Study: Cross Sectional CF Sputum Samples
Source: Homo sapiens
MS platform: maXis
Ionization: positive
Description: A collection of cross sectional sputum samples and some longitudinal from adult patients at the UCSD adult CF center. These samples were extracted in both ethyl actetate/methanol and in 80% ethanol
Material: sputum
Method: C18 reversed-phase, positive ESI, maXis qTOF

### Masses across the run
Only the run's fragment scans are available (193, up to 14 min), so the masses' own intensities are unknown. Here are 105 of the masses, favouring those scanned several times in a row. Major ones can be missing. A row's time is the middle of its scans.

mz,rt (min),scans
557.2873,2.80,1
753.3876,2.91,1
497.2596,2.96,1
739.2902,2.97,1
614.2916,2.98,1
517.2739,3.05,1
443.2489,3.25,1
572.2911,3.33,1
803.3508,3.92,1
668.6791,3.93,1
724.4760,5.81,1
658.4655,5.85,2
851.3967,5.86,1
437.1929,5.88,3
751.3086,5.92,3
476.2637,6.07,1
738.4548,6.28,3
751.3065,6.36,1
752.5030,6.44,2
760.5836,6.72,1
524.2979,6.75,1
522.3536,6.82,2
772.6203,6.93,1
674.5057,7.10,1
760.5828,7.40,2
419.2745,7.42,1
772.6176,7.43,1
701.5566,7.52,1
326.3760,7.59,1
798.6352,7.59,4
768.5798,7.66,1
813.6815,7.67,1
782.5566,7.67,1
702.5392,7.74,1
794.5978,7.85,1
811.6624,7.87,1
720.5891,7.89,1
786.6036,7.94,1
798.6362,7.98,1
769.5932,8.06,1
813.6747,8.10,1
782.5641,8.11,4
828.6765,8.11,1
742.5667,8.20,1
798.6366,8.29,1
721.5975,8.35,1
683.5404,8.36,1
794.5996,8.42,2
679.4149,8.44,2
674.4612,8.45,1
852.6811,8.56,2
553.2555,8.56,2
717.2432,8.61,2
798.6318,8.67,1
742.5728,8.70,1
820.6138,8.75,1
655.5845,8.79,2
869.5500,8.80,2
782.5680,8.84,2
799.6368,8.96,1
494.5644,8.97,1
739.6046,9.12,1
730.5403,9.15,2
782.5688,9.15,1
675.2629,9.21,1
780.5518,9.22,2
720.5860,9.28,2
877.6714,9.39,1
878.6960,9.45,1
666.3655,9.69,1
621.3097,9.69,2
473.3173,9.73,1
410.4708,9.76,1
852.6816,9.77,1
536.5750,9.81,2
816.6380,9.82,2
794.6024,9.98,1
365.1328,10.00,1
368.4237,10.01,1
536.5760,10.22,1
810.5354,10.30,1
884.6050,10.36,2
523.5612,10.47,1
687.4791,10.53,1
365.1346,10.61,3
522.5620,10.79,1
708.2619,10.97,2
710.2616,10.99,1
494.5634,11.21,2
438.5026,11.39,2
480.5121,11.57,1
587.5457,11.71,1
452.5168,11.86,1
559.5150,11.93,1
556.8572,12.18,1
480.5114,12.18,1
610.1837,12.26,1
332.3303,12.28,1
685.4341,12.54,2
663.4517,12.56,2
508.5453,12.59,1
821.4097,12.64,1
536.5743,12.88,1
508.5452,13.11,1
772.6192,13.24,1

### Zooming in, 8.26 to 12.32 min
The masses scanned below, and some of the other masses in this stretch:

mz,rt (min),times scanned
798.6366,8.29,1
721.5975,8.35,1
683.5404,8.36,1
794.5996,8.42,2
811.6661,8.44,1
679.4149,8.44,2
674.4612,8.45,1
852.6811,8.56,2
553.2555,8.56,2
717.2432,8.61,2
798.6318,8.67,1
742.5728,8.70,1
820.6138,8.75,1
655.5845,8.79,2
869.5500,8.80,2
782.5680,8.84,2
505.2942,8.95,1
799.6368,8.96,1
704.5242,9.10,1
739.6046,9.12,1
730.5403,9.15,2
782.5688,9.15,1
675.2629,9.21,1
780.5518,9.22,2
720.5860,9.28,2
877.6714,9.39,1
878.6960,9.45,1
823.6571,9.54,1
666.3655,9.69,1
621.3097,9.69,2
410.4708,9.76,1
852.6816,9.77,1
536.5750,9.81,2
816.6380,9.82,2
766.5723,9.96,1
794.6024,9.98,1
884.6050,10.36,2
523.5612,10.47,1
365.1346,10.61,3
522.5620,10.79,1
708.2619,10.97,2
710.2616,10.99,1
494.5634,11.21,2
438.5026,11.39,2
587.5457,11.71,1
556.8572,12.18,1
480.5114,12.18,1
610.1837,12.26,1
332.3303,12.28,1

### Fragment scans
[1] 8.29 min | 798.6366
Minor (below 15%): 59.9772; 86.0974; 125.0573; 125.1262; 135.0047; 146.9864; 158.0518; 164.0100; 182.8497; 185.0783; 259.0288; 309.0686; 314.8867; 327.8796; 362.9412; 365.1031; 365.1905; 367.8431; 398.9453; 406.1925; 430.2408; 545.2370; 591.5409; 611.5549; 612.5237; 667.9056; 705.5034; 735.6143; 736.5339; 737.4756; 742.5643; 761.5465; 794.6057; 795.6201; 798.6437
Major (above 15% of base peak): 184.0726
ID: Likely the lipid PC O-38:3 (C46H88NO7P, [M+H]+).
Assigned peaks:
  86.0974 C5H12N+
  164.0100 C4H7NO4P+
  611.5549 C38H76O3P+
  798.6437 C46H89NO7P+ (precursor)

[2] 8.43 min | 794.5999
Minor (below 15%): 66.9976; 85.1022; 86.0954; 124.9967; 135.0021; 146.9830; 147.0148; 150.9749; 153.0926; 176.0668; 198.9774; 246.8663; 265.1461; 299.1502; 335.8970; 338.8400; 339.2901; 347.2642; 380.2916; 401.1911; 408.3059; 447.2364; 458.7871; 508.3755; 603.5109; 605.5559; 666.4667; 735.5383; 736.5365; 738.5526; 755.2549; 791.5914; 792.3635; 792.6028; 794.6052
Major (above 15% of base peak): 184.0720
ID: A weak lead: PC O-38:5, C46H84NO7P, [M+H]+.
Assigned peaks:
  85.1022 C6H13+
  86.0954 C5H12N+
  146.9830 C4H4O4P+
  339.2901 C21H39O3+
  380.2916 C19H43NO4P+
  508.3755 C26H55NO6P+
  603.5109 C35H72O5P+
  605.5559 C42H71NO+•
  736.5365 C43H77O7P+•

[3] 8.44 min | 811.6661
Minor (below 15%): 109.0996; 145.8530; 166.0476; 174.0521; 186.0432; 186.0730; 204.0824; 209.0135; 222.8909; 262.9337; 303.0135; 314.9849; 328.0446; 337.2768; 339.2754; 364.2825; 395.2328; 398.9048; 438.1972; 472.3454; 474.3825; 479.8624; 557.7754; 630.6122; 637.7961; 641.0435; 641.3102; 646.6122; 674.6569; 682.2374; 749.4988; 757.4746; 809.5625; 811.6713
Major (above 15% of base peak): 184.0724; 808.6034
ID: sphingomyelin; SM 42:3;O2; C47H91N2O6P; [M+H]+. Only the total of carbons and double bonds is known.
Assigned peaks:
  174.0521 C3H13NO5P+
  339.2754 C16H40N2O3P+
  364.2825 C22H38NO3+
  646.6122 C42H80NO3+
  674.6569 C41H89NO3P+
  811.6713 C47H92N2O6P+ (precursor)

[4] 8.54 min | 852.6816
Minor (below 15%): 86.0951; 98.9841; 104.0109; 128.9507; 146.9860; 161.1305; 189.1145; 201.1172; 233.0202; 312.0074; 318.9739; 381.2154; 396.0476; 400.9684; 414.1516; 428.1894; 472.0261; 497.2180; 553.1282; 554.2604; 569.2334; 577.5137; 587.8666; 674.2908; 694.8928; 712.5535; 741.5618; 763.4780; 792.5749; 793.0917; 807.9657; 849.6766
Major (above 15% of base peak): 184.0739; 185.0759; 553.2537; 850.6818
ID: Ion formula probably C50H95NO7P+.

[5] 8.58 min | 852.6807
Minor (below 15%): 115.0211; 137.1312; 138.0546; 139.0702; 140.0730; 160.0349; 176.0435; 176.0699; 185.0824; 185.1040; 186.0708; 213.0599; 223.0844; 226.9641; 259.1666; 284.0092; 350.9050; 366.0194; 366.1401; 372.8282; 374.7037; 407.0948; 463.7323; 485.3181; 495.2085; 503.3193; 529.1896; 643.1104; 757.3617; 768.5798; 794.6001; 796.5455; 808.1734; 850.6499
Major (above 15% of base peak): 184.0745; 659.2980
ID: ether phosphatidylcholine; PC O-42:4; C50H94NO7P; [M+H]+.
Assigned peaks:
  138.0546 C7H8NO2+
  176.0699 C10H10NO2+
  223.0844 C11H13NO4+•
  794.6001 C46H85NO7P+

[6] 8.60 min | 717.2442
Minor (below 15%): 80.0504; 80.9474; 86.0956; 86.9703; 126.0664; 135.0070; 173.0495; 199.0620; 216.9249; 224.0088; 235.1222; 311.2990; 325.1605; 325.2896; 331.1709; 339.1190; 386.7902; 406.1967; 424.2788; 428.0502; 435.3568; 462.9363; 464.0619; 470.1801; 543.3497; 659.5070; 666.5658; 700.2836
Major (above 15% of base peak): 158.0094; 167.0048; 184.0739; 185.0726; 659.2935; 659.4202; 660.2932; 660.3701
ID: Low-mass fragments fit 86.0956 C5H12N+, 80.0504 C5H6N+.

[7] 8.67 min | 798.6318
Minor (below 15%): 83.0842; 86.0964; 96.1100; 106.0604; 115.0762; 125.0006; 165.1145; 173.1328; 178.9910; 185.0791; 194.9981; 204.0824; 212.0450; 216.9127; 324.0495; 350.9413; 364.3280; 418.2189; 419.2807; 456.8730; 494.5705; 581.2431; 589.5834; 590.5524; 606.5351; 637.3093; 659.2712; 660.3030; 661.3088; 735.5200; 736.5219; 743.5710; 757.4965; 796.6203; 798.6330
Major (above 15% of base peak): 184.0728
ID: [M+H]+ of PC O-38:3, C46H88NO7P (rule-based lipid annotation).
Assigned peaks:
  86.0964 C5H12N+
  115.0762 C6H11O2+
  125.0006 C2H6O4P+
  590.5524 C38H72NO3+
  798.6330 C46H89NO7P+ (precursor)

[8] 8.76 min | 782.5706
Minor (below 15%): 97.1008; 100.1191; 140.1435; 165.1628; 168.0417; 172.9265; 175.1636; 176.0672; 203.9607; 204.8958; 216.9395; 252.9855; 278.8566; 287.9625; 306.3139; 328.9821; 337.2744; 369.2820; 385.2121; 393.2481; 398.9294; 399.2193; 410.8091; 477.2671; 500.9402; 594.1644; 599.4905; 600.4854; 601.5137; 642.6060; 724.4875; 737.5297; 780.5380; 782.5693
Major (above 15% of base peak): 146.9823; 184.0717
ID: Ion formula probably C44H81NO8P+. Class: Glycerophospholipids.
Assigned peaks:
  97.1008 C7H13+
  140.1435 C9H18N+
  165.1628 C12H21+
  168.0417 C4H11NO4P+
  306.3139 C21H40N+
  337.2744 C21H37O3+
  385.2121 C20H34O5P+
  724.4875 C40H71NO8P+
  782.5693 C44H81NO8P+ (precursor)

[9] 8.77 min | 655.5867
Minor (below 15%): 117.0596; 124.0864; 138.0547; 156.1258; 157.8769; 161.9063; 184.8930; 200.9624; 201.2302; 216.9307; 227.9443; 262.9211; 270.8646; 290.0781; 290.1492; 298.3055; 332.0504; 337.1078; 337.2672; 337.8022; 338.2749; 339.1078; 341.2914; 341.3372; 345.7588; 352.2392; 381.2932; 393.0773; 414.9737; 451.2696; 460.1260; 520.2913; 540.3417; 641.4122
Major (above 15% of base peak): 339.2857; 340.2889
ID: Ion formula probably C38H80NaO6+. This scan alone may not settle the call.
Assigned peaks:
  339.2857 C19H40NaO3+

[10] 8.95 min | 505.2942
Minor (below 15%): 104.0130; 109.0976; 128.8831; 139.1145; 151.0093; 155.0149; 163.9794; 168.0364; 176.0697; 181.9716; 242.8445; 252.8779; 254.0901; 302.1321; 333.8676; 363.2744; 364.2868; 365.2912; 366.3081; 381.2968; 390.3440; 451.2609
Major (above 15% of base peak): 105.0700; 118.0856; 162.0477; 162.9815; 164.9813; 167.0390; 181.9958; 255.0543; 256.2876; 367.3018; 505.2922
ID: Low-mass fragments fit 118.0856 C5H12NO2+, 105.0700 C8H9+.

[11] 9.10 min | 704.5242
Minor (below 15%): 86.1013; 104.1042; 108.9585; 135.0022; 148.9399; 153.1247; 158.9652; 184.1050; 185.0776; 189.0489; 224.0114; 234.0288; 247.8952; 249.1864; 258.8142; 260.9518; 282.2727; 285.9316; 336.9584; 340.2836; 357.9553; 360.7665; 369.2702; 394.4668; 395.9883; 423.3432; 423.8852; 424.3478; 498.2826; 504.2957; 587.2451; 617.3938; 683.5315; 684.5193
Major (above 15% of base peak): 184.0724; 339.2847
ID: Lipid: PC 30:1 (C38H74NO8P, [M+H]+).
Assigned peaks:
  224.0114 C9H7NO4P+
  249.1864 C16H25O2+
  340.2836 C20H38NO3+

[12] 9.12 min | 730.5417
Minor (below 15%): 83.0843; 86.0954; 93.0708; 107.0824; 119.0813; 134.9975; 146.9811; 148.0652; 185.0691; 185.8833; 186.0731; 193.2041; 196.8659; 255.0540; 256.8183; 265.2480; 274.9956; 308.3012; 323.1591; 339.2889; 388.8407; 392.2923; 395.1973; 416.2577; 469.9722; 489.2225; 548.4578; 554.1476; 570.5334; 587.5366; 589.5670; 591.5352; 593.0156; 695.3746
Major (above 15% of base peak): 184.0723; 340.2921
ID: A weak lead: PC 32:2, C40H76NO8P, [M+H]+. This scan alone may not settle the call.
Assigned peaks:
  86.0954 C5H12N+
  93.0708 C7H9+
  339.2889 C21H39O3+
  395.1973 C21H32O5P+
  416.2577 C21H39NO5P+
  587.5366 C39H71O3+
  591.5352 C38H71O4+

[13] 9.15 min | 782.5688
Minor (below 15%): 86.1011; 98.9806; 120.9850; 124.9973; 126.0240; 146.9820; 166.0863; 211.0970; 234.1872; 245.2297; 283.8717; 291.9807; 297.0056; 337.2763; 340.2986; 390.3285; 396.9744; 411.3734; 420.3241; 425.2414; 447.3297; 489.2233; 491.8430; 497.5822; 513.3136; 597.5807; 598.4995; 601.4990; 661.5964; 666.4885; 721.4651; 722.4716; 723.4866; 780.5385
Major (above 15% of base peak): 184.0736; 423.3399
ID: Ion C44H81NO8P+, likely [M+H]+ of C44H80NO8P; structure open. Class: Glycerophospholipids.
Assigned peaks:
  166.0863 C9H12NO2+
  211.0970 C11H15O4+
  340.2986 C24H38N+
  597.5807 C38H77O4+
  666.4885 C38H69NO6P+

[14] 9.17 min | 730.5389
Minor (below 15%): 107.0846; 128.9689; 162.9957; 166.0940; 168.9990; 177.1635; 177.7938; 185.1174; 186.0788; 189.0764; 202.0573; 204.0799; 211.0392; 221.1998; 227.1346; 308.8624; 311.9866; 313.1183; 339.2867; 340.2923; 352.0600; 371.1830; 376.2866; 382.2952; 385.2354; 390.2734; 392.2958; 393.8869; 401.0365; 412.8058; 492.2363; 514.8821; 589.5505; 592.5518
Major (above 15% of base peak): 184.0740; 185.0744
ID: Lipid: PC 32:2 (C40H76NO8P, [M+H]+).
Assigned peaks:
  107.0846 C8H11+
  177.1635 C13H21+
  185.1174 C10H17O3+
  189.0764 C8H13O5+
  204.0799 C15H10N+
  211.0392 C13H7O3+
  313.1183 C15H22O5P+
  376.2866 C23H38NO3+
  382.2952 C22H40NO4+
  392.2958 C27H38NO+

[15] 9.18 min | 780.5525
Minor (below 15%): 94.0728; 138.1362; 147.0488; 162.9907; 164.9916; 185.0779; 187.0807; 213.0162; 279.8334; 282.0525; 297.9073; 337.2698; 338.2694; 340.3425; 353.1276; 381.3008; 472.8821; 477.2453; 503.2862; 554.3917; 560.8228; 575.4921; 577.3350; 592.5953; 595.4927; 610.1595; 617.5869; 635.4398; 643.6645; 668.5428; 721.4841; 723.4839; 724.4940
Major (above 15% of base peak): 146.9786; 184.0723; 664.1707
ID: Likely the lipid PC 36:5 (C44H78NO8P, [M+H]+).

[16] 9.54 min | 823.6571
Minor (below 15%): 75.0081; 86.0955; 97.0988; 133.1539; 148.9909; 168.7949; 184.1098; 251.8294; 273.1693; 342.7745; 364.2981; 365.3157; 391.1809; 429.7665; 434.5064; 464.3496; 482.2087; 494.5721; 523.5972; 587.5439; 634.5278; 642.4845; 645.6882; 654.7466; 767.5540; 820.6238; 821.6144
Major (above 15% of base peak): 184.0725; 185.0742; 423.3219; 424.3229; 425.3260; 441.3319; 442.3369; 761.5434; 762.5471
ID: Low-mass fragments fit 86.0955 C5H12N+, 75.0081 C2H3O3+.

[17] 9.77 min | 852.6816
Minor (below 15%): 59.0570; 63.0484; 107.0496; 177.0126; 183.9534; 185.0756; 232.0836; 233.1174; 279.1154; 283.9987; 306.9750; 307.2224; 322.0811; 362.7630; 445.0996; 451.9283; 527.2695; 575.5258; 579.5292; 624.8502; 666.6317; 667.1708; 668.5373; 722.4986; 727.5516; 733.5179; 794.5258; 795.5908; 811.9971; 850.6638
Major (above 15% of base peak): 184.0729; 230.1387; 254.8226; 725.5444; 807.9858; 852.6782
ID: [M+H]+ of PC O-42:4, C50H94NO7P (rule-based lipid annotation).
Assigned peaks:
  107.0496 C7H7O+
  230.1387 C11H20NO4+
  233.1174 C14H17O3+
  668.5373 C39H75NO5P+
  725.5444 C42H78O7P+
  727.5516 C41H78NO7P+•
  852.6782 C50H95NO7P+ (precursor)

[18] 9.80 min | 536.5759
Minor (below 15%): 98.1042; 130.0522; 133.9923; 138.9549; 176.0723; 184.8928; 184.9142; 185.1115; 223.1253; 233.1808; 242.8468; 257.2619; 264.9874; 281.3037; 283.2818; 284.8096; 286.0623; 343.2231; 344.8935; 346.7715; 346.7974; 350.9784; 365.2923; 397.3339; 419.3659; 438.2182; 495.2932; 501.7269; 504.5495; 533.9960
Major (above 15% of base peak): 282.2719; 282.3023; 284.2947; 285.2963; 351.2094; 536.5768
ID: Ion formula probably C36H74NO+. This scan alone may not settle the call. Much of the strong signal is not assigned to this ion.

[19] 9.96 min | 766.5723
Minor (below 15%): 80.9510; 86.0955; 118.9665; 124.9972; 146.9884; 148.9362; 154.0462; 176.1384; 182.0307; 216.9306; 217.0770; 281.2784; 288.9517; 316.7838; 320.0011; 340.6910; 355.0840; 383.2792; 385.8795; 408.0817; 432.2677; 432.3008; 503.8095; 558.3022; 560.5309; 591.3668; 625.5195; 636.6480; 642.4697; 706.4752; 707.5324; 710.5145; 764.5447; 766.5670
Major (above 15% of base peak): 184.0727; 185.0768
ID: ether phosphatidylcholine; PC O-36:5; C44H80NO7P; [M+H]+.
Assigned peaks:
  86.0955 C5H12N+
  707.5324 C42H76O6P+
  710.5145 C40H73NO7P+
  766.5670 C44H81NO7P+ (precursor)

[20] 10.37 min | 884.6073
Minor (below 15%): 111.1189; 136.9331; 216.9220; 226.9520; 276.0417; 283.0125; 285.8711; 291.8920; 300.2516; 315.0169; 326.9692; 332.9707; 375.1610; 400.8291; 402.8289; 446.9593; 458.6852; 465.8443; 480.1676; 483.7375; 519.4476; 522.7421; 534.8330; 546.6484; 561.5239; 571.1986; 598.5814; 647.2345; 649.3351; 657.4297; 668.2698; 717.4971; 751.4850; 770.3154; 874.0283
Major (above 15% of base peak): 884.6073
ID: The ion is C46H87NNaO13+. This ion alone may not settle the call.

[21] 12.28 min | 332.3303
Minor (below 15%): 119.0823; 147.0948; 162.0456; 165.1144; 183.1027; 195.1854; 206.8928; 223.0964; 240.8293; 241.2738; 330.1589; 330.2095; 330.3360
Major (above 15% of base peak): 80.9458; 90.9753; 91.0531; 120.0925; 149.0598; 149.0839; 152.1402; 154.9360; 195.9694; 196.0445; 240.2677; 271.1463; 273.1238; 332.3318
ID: [M]+ of C23H42N; a weak lead is Benzyl-dimethyl-tetradecylammonium, CCCCCCCCCCCCCC[N+](C)(C)Cc1ccccc1 or something close to it. Much of the strong signal is not assigned to this ion.

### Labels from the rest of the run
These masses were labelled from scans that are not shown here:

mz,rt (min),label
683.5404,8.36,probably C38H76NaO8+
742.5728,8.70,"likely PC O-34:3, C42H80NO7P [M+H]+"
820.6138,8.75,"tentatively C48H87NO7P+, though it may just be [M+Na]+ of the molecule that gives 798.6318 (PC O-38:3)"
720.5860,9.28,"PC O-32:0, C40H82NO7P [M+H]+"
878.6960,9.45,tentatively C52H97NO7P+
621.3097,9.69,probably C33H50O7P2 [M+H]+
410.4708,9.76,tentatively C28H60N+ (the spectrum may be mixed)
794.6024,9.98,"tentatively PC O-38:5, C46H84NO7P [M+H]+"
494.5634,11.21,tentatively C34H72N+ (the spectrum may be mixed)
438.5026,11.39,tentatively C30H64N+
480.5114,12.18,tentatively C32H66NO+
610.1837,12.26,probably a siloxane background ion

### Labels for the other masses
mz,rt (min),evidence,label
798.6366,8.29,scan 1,"likely PC O-38:3, C46H88NO7P [M+H]+"
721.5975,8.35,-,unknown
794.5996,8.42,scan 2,"tentatively PC O-38:5, C46H84NO7P [M+H]+"
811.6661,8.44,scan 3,"SM 42:3;O2, C47H91N2O6P [M+H]+"
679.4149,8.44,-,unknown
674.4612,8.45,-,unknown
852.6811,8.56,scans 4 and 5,"PC O-42:4, C50H94NO7P [M+H]+"
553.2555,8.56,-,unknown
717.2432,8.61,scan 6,unknown
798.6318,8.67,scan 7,"PC O-38:3, C46H88NO7P [M+H]+"
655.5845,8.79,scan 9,tentatively C38H80NaO6+
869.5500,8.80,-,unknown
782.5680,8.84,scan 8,tentatively C44H81NO8P+
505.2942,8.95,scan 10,unknown
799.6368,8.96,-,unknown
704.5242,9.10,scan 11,"PC 30:1, C38H74NO8P [M+H]+"
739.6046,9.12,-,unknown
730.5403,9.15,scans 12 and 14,"PC 32:2, C40H76NO8P [M+H]+"
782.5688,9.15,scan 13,probably C44H80NO8P [M+H]+
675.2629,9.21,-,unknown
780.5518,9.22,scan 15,"likely PC 36:5, C44H78NO8P [M+H]+"
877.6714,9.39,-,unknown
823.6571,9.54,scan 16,unknown
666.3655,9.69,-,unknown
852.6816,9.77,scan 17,"PC O-42:4, C50H94NO7P [M+H]+"
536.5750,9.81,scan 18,tentatively C36H74NO+ (the spectrum may be mixed)
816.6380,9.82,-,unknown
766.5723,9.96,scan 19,"PC O-36:5, C44H80NO7P [M+H]+"
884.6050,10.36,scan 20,probably C46H87NNaO13+
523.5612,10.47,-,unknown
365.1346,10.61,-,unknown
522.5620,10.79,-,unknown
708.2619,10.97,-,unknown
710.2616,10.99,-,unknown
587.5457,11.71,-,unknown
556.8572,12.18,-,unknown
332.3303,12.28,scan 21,"tentatively Benzyl-dimethyl-tetradecylammonium or an isomer, C23H42N [M]+ (the spectrum may be mixed), usually a lab contaminant"